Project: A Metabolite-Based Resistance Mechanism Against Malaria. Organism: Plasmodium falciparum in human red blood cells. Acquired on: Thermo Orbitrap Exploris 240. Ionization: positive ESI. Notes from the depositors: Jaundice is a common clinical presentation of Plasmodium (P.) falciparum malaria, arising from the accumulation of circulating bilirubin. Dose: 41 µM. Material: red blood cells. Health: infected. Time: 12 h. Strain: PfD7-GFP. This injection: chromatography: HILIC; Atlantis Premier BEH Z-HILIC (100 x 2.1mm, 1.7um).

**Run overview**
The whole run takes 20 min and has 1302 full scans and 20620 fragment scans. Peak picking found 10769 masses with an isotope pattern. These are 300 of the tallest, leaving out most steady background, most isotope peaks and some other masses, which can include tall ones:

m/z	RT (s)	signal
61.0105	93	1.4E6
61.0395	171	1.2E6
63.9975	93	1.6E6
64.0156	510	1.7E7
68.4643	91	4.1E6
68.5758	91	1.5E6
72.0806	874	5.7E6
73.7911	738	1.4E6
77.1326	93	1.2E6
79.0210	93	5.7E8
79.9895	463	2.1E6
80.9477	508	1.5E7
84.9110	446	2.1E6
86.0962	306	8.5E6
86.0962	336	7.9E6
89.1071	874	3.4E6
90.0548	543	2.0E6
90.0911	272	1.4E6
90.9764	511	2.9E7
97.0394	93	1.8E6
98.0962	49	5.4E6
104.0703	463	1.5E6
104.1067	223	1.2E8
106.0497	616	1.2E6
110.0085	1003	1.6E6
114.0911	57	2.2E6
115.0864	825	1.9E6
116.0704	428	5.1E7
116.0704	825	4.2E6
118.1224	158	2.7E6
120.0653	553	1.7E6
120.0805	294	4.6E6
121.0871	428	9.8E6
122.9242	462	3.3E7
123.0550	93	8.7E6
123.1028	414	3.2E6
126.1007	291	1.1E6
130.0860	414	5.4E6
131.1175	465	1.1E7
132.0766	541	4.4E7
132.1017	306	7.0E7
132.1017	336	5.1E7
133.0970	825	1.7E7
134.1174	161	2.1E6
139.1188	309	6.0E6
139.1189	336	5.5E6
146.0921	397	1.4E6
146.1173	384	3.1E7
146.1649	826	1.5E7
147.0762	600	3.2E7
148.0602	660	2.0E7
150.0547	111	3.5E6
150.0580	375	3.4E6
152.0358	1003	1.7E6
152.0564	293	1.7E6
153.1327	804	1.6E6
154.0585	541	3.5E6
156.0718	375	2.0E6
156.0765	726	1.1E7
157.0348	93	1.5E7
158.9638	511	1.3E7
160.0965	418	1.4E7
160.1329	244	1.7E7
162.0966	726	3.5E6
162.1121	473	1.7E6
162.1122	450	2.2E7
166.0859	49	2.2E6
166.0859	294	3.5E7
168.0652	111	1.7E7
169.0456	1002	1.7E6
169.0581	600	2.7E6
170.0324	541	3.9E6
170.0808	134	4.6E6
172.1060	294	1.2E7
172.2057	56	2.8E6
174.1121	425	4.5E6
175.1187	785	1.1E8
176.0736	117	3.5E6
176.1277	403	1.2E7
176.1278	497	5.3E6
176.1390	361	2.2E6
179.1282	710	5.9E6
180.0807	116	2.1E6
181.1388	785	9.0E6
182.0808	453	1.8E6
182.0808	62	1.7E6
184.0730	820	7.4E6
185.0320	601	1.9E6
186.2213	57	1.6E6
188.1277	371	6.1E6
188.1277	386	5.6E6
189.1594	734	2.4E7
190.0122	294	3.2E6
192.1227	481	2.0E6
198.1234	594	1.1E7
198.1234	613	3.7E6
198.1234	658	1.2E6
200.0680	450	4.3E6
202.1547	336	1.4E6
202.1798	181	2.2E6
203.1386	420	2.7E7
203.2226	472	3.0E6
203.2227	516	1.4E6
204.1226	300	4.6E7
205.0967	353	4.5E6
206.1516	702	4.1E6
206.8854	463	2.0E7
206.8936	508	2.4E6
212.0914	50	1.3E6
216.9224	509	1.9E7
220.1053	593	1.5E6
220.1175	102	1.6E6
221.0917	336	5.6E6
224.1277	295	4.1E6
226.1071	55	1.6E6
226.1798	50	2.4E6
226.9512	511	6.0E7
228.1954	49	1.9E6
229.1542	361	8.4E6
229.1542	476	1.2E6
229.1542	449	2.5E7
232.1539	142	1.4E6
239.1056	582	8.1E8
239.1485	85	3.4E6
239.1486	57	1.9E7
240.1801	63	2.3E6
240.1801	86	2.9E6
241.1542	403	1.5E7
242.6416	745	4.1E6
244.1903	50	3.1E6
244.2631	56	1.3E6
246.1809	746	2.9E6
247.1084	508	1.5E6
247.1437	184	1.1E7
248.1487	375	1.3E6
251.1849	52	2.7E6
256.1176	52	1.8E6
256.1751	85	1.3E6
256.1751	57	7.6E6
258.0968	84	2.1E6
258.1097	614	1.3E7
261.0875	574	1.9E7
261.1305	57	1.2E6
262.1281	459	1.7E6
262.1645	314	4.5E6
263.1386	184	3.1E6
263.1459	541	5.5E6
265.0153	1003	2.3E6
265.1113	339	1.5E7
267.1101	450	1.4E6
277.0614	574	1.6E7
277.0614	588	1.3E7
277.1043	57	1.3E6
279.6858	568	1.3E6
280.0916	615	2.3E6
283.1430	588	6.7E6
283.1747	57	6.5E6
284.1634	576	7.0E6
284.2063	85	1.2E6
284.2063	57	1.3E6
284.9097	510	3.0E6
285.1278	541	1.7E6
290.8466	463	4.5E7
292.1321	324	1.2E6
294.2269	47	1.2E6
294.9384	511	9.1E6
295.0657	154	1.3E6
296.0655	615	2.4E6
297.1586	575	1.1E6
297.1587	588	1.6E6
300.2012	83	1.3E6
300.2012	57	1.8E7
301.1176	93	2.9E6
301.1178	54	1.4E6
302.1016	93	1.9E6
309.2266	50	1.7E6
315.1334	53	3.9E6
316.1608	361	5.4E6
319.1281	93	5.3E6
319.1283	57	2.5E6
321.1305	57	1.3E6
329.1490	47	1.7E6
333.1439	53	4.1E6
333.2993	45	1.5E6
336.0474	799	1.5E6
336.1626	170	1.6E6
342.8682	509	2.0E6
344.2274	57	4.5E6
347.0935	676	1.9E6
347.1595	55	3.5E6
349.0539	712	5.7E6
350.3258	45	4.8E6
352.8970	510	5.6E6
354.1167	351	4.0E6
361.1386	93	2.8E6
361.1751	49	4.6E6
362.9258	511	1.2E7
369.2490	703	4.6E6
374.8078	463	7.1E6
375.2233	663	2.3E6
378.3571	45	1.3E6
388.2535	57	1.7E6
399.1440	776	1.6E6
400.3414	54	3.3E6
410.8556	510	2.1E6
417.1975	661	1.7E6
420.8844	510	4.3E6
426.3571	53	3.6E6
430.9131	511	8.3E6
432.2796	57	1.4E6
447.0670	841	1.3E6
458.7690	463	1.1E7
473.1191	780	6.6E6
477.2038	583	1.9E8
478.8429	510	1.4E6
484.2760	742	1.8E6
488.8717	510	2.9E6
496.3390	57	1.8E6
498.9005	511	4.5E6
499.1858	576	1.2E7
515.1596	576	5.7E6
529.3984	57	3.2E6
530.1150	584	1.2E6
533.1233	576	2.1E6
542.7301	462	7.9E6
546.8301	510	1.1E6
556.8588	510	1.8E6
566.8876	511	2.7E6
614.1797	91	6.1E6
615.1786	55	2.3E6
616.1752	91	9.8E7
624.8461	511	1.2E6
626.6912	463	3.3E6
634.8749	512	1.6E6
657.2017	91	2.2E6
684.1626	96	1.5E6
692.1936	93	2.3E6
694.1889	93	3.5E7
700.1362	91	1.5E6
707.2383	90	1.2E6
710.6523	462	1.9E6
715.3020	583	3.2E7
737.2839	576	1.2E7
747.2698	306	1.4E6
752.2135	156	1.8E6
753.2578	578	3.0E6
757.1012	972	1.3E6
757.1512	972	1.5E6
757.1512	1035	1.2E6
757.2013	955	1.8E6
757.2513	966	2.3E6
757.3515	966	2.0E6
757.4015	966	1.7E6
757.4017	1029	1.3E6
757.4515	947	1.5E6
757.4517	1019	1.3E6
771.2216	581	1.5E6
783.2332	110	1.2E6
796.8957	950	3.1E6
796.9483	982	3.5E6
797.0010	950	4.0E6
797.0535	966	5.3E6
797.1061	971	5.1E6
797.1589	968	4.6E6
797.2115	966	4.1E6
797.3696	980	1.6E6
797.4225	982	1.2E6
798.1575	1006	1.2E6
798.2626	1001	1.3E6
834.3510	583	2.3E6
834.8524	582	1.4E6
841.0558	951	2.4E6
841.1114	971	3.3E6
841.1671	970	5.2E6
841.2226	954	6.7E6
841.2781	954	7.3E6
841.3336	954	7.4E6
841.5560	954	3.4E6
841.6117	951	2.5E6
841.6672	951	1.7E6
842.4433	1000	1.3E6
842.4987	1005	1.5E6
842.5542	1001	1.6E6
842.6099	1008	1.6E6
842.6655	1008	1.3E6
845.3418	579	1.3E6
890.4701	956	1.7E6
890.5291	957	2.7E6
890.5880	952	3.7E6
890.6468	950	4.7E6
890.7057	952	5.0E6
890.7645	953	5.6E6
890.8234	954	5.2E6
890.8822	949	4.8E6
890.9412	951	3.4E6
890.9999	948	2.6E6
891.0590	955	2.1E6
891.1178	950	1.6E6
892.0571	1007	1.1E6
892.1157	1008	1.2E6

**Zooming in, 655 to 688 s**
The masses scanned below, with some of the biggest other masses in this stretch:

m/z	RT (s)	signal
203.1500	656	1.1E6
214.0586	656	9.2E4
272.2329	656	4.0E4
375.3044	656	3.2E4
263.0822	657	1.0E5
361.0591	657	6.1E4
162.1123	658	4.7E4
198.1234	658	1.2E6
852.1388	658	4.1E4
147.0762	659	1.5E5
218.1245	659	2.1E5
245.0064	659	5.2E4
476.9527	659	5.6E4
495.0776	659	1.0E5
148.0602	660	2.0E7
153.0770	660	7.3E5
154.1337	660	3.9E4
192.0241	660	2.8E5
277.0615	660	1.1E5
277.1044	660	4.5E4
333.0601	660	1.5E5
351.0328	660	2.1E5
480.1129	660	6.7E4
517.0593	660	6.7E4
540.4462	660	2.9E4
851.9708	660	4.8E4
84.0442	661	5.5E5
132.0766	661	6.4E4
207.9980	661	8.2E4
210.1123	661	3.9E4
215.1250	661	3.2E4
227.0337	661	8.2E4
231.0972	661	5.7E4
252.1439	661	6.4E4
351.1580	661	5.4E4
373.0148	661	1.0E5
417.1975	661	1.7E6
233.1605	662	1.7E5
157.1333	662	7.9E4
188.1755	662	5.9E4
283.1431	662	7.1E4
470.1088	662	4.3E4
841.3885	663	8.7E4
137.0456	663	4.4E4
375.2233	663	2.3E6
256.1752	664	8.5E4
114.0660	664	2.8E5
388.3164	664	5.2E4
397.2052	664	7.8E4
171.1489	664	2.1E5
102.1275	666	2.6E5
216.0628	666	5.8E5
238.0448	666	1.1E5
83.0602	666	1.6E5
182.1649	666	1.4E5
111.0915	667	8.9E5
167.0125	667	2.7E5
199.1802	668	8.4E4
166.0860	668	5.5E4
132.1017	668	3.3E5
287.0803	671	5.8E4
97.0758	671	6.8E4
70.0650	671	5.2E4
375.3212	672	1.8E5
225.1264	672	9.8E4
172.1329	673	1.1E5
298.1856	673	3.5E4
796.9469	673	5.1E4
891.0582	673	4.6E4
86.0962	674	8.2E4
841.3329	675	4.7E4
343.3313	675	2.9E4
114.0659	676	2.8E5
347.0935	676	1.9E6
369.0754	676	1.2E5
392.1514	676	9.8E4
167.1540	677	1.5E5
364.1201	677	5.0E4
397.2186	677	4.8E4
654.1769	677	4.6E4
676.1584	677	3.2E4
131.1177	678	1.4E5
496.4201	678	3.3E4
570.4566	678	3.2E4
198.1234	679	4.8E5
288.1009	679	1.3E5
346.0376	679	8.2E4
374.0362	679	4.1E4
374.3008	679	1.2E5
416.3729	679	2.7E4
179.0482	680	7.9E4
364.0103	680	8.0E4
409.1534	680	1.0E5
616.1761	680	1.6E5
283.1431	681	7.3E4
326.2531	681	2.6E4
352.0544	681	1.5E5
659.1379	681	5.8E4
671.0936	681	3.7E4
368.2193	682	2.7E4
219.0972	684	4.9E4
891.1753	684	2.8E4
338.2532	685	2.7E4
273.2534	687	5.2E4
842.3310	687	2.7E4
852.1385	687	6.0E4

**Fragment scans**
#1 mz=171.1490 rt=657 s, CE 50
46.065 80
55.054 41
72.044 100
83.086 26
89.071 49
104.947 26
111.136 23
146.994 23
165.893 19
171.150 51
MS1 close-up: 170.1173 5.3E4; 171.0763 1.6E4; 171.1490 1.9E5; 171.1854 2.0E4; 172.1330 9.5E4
Likely 3-Cyclohexyl-1,1-dimethylurea, CN(C)C(=O)NC1CCCCC1 (C9H18N2O, [M+H]+).
Ranked candidates for C9H18N2O [M+H]+: 90% 3-Cyclohexyl-1,1-dimethylurea, CN(C)C(=O)NC1CCCCC1 | 10% something else
Peak assignments: 46.065 C2H8N+ (loss of C7H11NO) | 55.054 C4H7+ (loss of C5H12N2O) | 72.044 C3H6NO+ (loss of C6H13N) | 83.086 C6H11+ (piece *C1CCCCC1) | 89.071 C3H9N2O+ (loss of C6H10) | 171.150 precursor

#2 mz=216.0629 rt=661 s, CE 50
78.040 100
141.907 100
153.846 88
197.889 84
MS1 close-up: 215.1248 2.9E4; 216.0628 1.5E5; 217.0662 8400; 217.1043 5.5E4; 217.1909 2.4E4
Tentative composition C5H15NO6P+. This scan alone may not settle the call. Some main peaks are unassigned, so the spectrum may be mixed.

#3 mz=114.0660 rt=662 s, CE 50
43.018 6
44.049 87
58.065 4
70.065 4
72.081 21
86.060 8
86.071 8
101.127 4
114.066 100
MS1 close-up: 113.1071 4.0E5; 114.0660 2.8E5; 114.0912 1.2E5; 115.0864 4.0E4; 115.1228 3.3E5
Likely Creatinine, CN1CC(=O)NC1=N (C4H7N3O, [M+H]+).
Ranked candidates for C4H7N3O [M+H]+: 87% Creatinine, CN1CC(=O)NC1=N | 13% something else
Peak assignments: 43.018 C2H3O+ (loss of C2H5N3) | 44.049 C2H6N+ (loss of C2H2N2O) | 58.065 C3H8N+ (loss of CN2O) | 86.071 C3H8N3+ (loss of CO) | 114.066 precursor

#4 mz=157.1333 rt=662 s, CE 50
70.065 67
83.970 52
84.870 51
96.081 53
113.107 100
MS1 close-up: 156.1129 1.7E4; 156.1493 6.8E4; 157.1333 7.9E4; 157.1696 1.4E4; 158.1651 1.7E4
The ion is C8H17N2O+.
Peak assignments: 70.065 C4H8N+ (loss of C4H9NO) | 96.081 C6H10N+ (loss of C2H7NO) | 113.107 C6H13N2+ (loss of C2H4O)

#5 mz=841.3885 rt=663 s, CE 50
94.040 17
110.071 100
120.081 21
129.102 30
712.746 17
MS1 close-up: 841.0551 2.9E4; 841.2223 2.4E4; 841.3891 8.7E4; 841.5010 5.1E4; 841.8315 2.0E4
Low-mass fragments fit 129.102 C6H13N2O+, 120.081 C8H10N+, 110.071 C5H8N3+, 94.040 C4H4N3+. Often a marker: 120.081 (phenylalanine immonium), 110.071 (histidine immonium); isomers are possible. No confident formula. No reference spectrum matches. The spectrum may be mixed.

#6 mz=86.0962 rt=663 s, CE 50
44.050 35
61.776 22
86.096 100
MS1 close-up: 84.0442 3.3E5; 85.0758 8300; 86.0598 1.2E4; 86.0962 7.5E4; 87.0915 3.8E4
C5H12N+; most likely C5H11N as [M+H]+. No structure assigned. This scan alone may not settle the call.
Ranked candidates for C5H11N [M+H]+: 12% Piperidine, C1CCNCC1 | 3% 1-propylaziridine, CCCN1CC1 | 85% something else
Peak assignments: 44.050 C2H6N+ (loss of C3H6) | 86.096 precursor

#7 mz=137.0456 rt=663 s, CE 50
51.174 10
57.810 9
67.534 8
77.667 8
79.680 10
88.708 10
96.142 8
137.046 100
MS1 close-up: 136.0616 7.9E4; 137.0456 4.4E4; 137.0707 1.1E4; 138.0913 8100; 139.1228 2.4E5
The ion is C5H5N4O+. This scan alone may not settle the call.

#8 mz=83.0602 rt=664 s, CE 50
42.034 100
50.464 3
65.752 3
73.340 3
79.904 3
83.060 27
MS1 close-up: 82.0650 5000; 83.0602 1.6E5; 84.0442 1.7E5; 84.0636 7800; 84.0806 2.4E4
The ion is C4H7N2+. This scan alone may not settle the call.
Peak assignments: 42.034 C2H4N+ (loss of C2H3N) | 83.060 precursor

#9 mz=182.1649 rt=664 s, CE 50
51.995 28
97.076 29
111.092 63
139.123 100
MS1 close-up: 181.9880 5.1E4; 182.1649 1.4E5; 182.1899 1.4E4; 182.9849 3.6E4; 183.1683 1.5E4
C10H20N3+; most likely C10H19N3 as [M+H]+. No structure assigned.
Peak assignments: 97.076 C5H9N2+ (loss of C5H11N) | 111.092 C6H11N2+ (loss of C4H9N) | 139.123 C8H15N2+ (loss of C2H5N)

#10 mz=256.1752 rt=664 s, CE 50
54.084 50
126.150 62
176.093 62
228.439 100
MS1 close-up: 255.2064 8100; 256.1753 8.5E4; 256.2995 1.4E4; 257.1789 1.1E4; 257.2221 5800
Tentative composition C10H26NO6+. Another ion of the same compound would help confirm this. Some main peaks are unassigned, so the spectrum may be mixed.

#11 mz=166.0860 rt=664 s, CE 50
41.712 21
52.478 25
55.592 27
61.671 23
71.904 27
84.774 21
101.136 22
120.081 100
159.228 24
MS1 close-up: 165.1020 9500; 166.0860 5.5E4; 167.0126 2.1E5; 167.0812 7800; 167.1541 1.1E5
C9H12NO2+; most likely C9H11NO2 as [M+H]+. No structure assigned. Some main peaks are unassigned, so the spectrum may be mixed.

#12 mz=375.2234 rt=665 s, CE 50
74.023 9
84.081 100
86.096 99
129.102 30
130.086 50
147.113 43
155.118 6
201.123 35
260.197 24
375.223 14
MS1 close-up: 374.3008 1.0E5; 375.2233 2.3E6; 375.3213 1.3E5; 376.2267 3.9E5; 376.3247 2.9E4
C16H31N4O6+; most likely C16H30N4O6 as [M+H]+. No structure assigned.
Ranked candidates for C16H30N4O6 [M+H]+: 10% aspartylleucyllysine, CC(C)CC(NC(=O)C(N)CC(=O)O)C(=O)NC(CCCCN)C(=O)O | 9% aspartylisoleucyllysine, CCC(C)C(NC(=O)C(N)CC(=O)O)C(=O)NC(CCCCN)C(=O)O | 81% something else
Peak assignments: 74.023 C2H4NO2+ | 84.081 C5H10N+ | 86.096 C5H12N+ | 129.102 C6H13N2O+ | 130.086 C6H12NO2+ | 147.113 C6H15N2O2+ | 155.118 C8H15N2O+ | 201.123 C9H17N2O3+ (loss of C7H14N2O3) | 260.197 C12H26N3O3+ (loss of C4H5NO3) | 375.223 precursor

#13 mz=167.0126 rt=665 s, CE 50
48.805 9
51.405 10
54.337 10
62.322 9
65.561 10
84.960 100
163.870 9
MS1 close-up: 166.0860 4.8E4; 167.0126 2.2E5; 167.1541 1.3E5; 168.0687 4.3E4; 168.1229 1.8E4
Reads as inorganic or metal-containing ion. This scan alone may not settle the call.

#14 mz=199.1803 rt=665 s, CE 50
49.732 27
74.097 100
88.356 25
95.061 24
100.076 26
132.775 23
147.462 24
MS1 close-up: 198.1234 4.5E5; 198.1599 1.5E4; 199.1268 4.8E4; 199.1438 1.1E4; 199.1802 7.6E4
C11H23N2O+; most likely C11H22N2O as [M+H]+. No structure assigned. The spectrum may be mixed.
Ranked candidates for C11H22N2O [M+H]+: 37% 3-cyclohexyl-1,1-diethylurea, CCN(CC)C(=O)NC1CCCCC1 | 63% something else
Peak assignments: 74.097 C4H12N+ (loss of C7H11NO) | 95.061 C5H7N2+ | 100.076 C5H10NO+ (loss of C6H13N)

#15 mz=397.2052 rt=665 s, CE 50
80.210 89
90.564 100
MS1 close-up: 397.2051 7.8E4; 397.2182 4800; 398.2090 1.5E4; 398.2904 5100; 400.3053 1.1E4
Elutes with scan 12, and the two masses fit one molecule, C16H30N4O6, as [M+H]+ there and [M+Na]+ here. The ion is then C16H30N4NaO6+.

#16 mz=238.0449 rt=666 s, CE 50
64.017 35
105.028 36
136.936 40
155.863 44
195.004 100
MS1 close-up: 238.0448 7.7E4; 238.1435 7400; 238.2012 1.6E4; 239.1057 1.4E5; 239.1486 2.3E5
Tentative composition C5H14NNaO6P+. This scan alone may not settle the call.

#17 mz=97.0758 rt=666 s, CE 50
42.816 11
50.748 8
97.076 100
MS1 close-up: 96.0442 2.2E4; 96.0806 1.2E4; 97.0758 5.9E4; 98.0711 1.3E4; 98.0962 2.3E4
The ion is C5H9N2+. This scan alone may not settle the call.

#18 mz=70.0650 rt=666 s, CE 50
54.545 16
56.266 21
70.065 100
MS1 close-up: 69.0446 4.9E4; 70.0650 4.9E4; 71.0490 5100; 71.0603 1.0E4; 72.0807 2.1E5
The ion is C4H8N+. May be an in-source fragment.

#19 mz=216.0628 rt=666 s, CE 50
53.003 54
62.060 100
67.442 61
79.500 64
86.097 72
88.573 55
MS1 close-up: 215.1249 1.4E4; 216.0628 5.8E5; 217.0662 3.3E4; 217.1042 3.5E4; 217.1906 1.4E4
Tentative composition C5H15NO6P+. This scan alone may not settle the call.

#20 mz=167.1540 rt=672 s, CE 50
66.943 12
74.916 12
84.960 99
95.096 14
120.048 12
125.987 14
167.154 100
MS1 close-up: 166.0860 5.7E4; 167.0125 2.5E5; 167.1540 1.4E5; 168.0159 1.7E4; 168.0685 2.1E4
Reads as inorganic or metal-containing ion. This scan alone may not settle the call. The spectrum may be mixed.

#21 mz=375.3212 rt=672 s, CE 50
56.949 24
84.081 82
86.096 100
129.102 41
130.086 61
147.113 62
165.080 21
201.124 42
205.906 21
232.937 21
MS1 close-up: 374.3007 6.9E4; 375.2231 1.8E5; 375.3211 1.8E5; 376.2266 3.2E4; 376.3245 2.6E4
The ion is C20H43N2O4+. This scan alone may not settle the call. The spectrum may be mixed.
Ranked candidates for C20H39NO4 [M+NH4]+: 8% 3-hydroxytetradecanoyl leucine, CCCCCCCCCCCC(O)CC(=O)NC(CC(C)C)C(=O)O | 4% pentyl 3-methyl-2-[methyl(octoxycarbonyl)amino]butanoate, CCCCCCCCOC(=O)N(C)C(C(=O)OCCCCC)C(C)C | 88% something else
Peak assignments: 84.081 C5H10N+ | 86.096 C5H12N+ | 129.102 C6H13N2O+ | 130.086 C6H12NO2+ | 147.113 C6H15N2O2+ | 201.124 C9H17N2O3+

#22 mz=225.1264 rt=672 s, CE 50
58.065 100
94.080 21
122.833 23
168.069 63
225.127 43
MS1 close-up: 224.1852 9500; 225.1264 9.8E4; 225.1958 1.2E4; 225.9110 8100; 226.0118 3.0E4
C8H21N2O3S+; most likely C8H20N2O3S as [M+H]+. No structure assigned.
Peak assignments: 58.065 C3H8N+ (loss of C5H13NO3S) | 168.069 C5H14NO3S+ (loss of C3H7N) | 225.127 precursor

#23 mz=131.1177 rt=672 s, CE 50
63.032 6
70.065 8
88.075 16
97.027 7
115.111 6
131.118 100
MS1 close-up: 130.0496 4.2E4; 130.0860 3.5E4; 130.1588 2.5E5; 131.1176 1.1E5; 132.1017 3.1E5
C6H15N2O+; most likely C6H14N2O as [M+H]+. No structure assigned.
Ranked candidates for C6H14N2O [M+H]+: 6% 1-Piperazineethanol, OCCN1CCNCC1 | 5% 2-[2-iminopropyl(methyl)amino]ethanol, CC(=N)CN(C)CCO | 4% CNCC1OC1CNC (in silico) | 85% something else
Peak assignments: 70.065 C4H8N+ (loss of C2H7NO) | 88.075 C4H10NO+ (loss of C2H5N) | 131.118 precursor

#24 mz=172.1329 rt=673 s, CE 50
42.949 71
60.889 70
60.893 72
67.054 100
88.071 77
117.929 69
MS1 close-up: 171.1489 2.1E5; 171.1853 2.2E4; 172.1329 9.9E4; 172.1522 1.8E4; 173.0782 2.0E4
The ion is C9H18NO2+. Some main peaks are unassigned, so the spectrum may be mixed.

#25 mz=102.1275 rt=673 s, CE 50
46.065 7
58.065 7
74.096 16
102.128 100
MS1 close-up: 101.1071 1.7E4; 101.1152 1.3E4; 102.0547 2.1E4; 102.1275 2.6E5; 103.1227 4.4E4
Likely Triethylamine, CCN(CC)CC (C6H15N, [M+H]+).
Ranked candidates for C6H15N [M+H]+: 71% Triethylamine, CCN(CC)CC | 29% something else
Peak assignments: 46.065 C2H8N+ (loss of C4H8) | 58.065 C3H8N+ (loss of C3H8) | 74.096 C4H12N+ (loss of C2H4) | 102.128 precursor

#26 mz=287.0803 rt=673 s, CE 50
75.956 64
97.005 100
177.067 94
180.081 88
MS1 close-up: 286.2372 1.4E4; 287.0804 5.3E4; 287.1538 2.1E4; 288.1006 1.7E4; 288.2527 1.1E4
[M+H]+ of C9H20O6P2; best candidate, uncertain: CCC1(COP(C)(=O)OC)COP(C)(=O)OC1. This scan alone may not settle the call.
Ranked candidates for C9H20O6P2 [M+H]+: 65% CCC1(COP(C)(=O)OC)COP(C)(=O)OC1 | 35% something else
Peak assignments: 97.005 CH6O3P+ (loss of C8H15O3P) | 177.067 C7H14O3P+ (loss of C2H7O3P)

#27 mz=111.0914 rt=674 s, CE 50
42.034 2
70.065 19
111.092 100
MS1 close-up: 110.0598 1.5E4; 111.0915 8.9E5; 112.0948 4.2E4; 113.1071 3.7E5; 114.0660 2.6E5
The ion is C6H11N2+. This scan alone may not settle the call.
Peak assignments: 42.034 C2H4N+ (loss of C4H7N) | 70.065 C4H8N+ (loss of C2H3N) | 111.092 precursor

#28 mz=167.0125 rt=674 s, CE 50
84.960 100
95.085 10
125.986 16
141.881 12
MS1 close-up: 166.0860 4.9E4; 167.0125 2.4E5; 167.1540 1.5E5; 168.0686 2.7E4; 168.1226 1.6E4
Reads as inorganic or metal-containing ion.

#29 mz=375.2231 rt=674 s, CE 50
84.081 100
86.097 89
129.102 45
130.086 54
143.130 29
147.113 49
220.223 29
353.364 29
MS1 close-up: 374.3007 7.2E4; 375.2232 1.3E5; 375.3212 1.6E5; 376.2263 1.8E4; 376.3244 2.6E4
C16H31N4O6+; most likely C16H30N4O6 as [M+H]+. No structure assigned. The spectrum may be mixed.
Ranked candidates for C16H30N4O6 [M+H]+: 10% aspartylleucyllysine, CC(C)CC(NC(=O)C(N)CC(=O)O)C(=O)NC(CCCCN)C(=O)O | 9% aspartylisoleucyllysine, CCC(C)C(NC(=O)C(N)CC(=O)O)C(=O)NC(CCCCN)C(=O)O | 81% something else
Peak assignments: 84.081 C5H10N+ | 86.097 C5H12N+ | 129.102 C6H13N2O+ | 130.086 C6H12NO2+ | 143.130 C6H15N4+ | 147.113 C6H15N2O2+

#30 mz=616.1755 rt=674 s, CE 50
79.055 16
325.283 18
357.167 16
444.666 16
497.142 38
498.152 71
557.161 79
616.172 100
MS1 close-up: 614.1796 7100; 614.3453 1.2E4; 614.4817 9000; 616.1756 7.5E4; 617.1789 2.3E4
Ranked ion formulas (unconfirmed): C24H36NNaO14P+, score 0.45. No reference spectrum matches.

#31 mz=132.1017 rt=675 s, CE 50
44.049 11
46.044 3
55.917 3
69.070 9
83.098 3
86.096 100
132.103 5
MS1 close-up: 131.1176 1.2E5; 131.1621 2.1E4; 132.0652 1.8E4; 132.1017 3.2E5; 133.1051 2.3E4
[M+H]+ of C6H13NO2; probably Leucine, CC(C)CC(N)C(=O)O or a near isomer. Class: Carboxylic acids and derivatives.
Peak assignments: 44.049 C2H6N+ (loss of C4H8O2) | 69.070 C5H9+ (loss of CH5NO2) | 86.096 C5H12N+ (loss of CH2O2) | 132.103 precursor

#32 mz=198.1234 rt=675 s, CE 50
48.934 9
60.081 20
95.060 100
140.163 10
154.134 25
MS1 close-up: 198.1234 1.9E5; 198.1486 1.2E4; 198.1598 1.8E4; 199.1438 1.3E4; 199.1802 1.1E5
[M+H]+ of C9H15N3O2; best candidate, uncertain: Hercynine, C[N+](C)(C)C(Cc1cnc[nH]1)C(=O)[O-].
Ranked candidates for C9H15N3O2 [M+H]+: 70% Hercynine, C[N+](C)(C)C(Cc1cnc[nH]1)C(=O)[O-] | 30% something else
Peak assignments: 60.081 C3H10N+ (loss of C6H6N2O2) | 95.060 C5H7N2+ (loss of C4H9NO2) | 154.134 C8H16N3+ (loss of CO2)

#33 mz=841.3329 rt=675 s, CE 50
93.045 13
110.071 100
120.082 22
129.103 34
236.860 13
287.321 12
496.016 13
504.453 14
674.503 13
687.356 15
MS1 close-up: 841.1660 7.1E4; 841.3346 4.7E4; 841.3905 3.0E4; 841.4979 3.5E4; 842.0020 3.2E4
Low-mass fragments fit 110.071 C5H8N3+, 93.045 C5H5N2+. Often a marker: 110.071 (histidine immonium); isomers are possible. No confident formula. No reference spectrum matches. The spectrum may be mixed.

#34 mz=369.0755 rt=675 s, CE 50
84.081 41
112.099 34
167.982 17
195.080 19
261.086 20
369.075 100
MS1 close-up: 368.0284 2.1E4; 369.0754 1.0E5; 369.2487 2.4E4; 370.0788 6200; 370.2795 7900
C10H22N2NaO7S2+; most likely C10H22N2O7S2 as [M+Na]+. No structure assigned. Another ion of the same compound would help confirm this.
Peak assignments: 84.081 C5H10N+ | 195.080 C6H15N2O3S+ (loss of C4H7NaO4S) | 369.075 precursor

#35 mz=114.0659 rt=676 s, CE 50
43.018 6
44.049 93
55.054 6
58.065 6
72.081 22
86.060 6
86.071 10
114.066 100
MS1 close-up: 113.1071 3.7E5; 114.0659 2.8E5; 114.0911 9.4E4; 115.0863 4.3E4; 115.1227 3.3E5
Likely Creatinine, CN1CC(=O)NC1=N (C4H7N3O, [M+H]+).
Ranked candidates for C4H7N3O [M+H]+: 87% Creatinine, CN1CC(=O)NC1=N | 13% something else
Peak assignments: 43.018 C2H3O+ (loss of C2H5N3) | 44.049 C2H6N+ (loss of C2H2N2O) | 58.065 C3H8N+ (loss of CN2O) | 86.071 C3H8N3+ (loss of CO) | 114.066 precursor

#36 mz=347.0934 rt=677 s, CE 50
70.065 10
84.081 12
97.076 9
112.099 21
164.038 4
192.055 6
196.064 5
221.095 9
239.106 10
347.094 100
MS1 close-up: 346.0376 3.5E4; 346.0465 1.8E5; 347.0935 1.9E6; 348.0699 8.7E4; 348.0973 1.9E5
Comes out with scan 34, and together they fit one molecule, C10H22N2O7S2, as [M+Na]+ there and [M+H]+ here. So this ion is probably C10H23N2O7S2+.
Ranked candidates for C10H22N2O7S2 [M+H]+: 21% O=S(=O)(O)CCOCCN1CCN(CCS(=O)(=O)O)CC1 (in silico) | 5% O=S(=O)(O)CCOS(=O)(=O)CCN1CCN(CCO)CC1 | 74% something else
Peak assignments: 70.065 C4H8N+ | 84.081 C5H10N+ | 97.076 C5H9N2+ | 164.038 C5H10NO3S+ (loss of C5H13NO4S) | 196.064 C6H14NO4S+ (loss of C4H9NO3S) | 221.095 C8H17N2O3S+ (loss of C2H6O4S) | 239.106 C8H19N2O4S+ (loss of C2H4O3S) | 347.094 precursor

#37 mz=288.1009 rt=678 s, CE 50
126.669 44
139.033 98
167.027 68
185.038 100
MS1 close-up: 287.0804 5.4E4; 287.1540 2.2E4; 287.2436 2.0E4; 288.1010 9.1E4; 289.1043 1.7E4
Tentative composition C11H18N3O4S+.
Ranked candidates for C11H14N2O4S [M+NH4]+: 15% CC(O)C1C(=O)N2C(C(=O)O)=C(SC=CN)CC12 | 85% something else
Peak assignments: 139.033 C6H7N2S+ (loss of C5H11NO4) | 167.027 C7H7N2OS+ (loss of C4H11NO3) | 185.038 C7H9N2O2S+ (loss of C4H9NO2)

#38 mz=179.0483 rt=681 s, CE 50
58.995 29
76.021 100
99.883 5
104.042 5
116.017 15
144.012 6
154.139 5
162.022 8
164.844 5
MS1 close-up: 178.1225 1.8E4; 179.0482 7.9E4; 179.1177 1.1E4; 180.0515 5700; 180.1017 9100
[M+H]+ of C5H10N2O3S: Cys-gly, NC(CS)C(=O)NCC(=O)O, or an isomer much like it.
Peak assignments: 58.995 C2H3S+ (loss of C3H8N2O3) | 76.021 C2H6NS+ (loss of C3H5NO3) | 116.017 C4H6NOS+ (loss of CH5NO2) | 144.012 C5H6NO2S+ (loss of H2O + NH3) | 162.022 C5H8NO3S+ (loss of NH3)

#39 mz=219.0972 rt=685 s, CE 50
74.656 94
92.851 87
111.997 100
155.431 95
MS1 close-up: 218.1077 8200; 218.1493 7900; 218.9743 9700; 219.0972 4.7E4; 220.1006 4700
Tentative composition C8H15N2O5+. This scan alone may not settle the call. Some main peaks are unassigned, so the spectrum may be mixed.

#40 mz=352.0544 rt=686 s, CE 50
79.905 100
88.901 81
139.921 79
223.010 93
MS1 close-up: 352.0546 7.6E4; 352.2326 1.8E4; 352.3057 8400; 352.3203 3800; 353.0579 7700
Reads as inorganic or metal-containing ion.

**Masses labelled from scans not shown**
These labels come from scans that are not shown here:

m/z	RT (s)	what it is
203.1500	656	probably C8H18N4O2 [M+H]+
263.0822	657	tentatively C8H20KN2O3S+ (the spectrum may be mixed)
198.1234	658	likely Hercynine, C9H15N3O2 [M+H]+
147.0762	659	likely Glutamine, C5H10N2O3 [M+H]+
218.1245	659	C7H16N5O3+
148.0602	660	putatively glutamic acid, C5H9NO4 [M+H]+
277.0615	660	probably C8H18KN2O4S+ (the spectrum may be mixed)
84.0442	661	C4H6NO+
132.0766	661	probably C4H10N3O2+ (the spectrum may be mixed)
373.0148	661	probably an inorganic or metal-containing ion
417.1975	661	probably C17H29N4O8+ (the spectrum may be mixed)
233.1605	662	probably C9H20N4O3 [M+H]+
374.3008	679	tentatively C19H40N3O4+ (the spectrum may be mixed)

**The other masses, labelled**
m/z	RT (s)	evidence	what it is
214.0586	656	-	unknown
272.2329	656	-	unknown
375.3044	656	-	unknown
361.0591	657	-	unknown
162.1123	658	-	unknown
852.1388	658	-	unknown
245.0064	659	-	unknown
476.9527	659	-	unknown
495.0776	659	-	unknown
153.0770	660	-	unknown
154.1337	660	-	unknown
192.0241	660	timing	probably [M+2Na-H]+ of the molecule that gives 148.0602 (putatively glutamic acid)
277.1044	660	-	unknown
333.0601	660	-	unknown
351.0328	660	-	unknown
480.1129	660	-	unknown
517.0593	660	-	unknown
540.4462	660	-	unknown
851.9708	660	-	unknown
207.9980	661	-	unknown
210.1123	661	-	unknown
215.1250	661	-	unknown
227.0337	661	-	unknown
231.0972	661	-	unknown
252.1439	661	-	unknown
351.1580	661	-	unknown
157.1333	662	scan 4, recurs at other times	C8H17N2O+ (perhaps background, or a peak's tail)
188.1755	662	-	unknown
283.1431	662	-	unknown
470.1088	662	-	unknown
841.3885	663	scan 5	unknown
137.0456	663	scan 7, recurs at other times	probably C5H5N4O+ (perhaps background, or a peak's tail)
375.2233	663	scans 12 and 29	probably C16H30N4O6 [M+H]+
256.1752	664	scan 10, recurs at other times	tentatively C10H26NO6+ (the spectrum may be mixed) (perhaps background, or a peak's tail)
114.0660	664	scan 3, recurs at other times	likely Creatinine, C4H7N3O [M+H]+ (perhaps background, or a peak's tail)
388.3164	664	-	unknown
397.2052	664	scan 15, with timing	probably [M+Na]+ of the molecule that gives 375.2233 (C16H30N4O6)
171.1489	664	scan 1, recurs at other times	likely 3-Cyclohexyl-1,1-dimethylurea, C9H18N2O [M+H]+ (perhaps background, or a peak's tail)
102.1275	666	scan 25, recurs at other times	likely Triethylamine, C6H15N [M+H]+, usually a lab contaminant (perhaps background, or a peak's tail)
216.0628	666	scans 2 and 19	tentatively C5H15NO6P+ (the spectrum may be mixed)
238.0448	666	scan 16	tentatively C5H14NNaO6P+
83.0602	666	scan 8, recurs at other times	probably C4H7N2+ (perhaps background, or a peak's tail)
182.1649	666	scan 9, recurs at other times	probably C10H19N3 [M+H]+ (perhaps background, or a peak's tail)
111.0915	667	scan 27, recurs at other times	probably C6H11N2+ (perhaps background, or a peak's tail)
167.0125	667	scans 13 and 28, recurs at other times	probably an inorganic or metal-containing ion (perhaps background, or a peak's tail)
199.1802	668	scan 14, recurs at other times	probably C11H22N2O [M+H]+ (the spectrum may be mixed) (perhaps background, or a peak's tail)
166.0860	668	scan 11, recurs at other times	probably C9H11NO2 [M+H]+ (the spectrum may be mixed) (perhaps background, or a peak's tail)
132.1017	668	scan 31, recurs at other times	likely Leucine or an isomer, C6H13NO2 [M+H]+ (perhaps background, or a peak's tail)
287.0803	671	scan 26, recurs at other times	tentatively CCC1(COP(C)(=O)OC)COP(C)(=O)OC1, C9H20O6P2 [M+H]+, usually a lab contaminant (perhaps background, or a peak's tail)
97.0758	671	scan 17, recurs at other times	probably C5H9N2+ (perhaps background, or a peak's tail)
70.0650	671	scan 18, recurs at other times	probably C4H8N+ (perhaps background, or a peak's tail)
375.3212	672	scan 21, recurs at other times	probably C20H43N2O4+ (the spectrum may be mixed) (perhaps background, or a peak's tail)
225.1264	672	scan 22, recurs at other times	probably C8H20N2O3S [M+H]+ (perhaps background, or a peak's tail)
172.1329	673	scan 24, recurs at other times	probably C9H18NO2+ (the spectrum may be mixed) (perhaps background, or a peak's tail)
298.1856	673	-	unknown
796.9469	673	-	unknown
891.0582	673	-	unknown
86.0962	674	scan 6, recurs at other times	probably C5H11N [M+H]+ (perhaps background, or a peak's tail)
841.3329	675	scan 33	unknown
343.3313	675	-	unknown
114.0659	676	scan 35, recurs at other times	likely Creatinine, C4H7N3O [M+H]+ (perhaps background, or a peak's tail)
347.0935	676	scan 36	probably C10H22N2O7S2 [M+H]+
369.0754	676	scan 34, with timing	probably [M+Na]+ of the molecule that gives 347.0935 (C10H22N2O7S2)
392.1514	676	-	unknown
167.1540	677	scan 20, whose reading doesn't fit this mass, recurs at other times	unknown (perhaps background, or a peak's tail)
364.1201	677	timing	probably [M+NH4]+ of the molecule that gives 347.0935 (C10H22N2O7S2)
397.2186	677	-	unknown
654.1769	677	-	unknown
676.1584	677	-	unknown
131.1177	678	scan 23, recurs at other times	probably C6H14N2O [M+H]+ (perhaps background, or a peak's tail)
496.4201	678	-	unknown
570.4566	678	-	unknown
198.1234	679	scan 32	tentatively Hercynine, C9H15N3O2 [M+H]+
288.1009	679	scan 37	tentatively C11H18N3O4S+
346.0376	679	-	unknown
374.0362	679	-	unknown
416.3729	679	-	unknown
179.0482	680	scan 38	Cys-gly or an isomer, C5H10N2O3S [M+H]+
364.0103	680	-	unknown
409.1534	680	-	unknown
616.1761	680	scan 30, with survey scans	probably an isotope peak of 615.1738
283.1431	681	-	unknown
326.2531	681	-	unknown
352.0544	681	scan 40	probably an inorganic or metal-containing ion
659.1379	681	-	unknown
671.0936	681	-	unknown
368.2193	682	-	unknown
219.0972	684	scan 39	tentatively C8H15N2O5+ (the spectrum may be mixed)
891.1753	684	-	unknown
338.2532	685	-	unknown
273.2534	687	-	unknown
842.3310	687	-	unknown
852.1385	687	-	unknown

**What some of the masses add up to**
- At 660 s, 2 masses probably come from one molecule, putatively glutamic acid (C5H9NO4): 148.0602 [M+H]+ and 192.0241 [M+2Na-H]+.
- At 663 s, 2 masses probably come from one molecule, C16H30N4O6: 375.2233 [M+H]+ and 397.2052 [M+Na]+.
- At 676 s, 3 masses probably come from one molecule, C10H22N2O7S2: 347.0935 [M+H]+, 369.0754 [M+Na]+ and 364.1201 [M+NH4]+.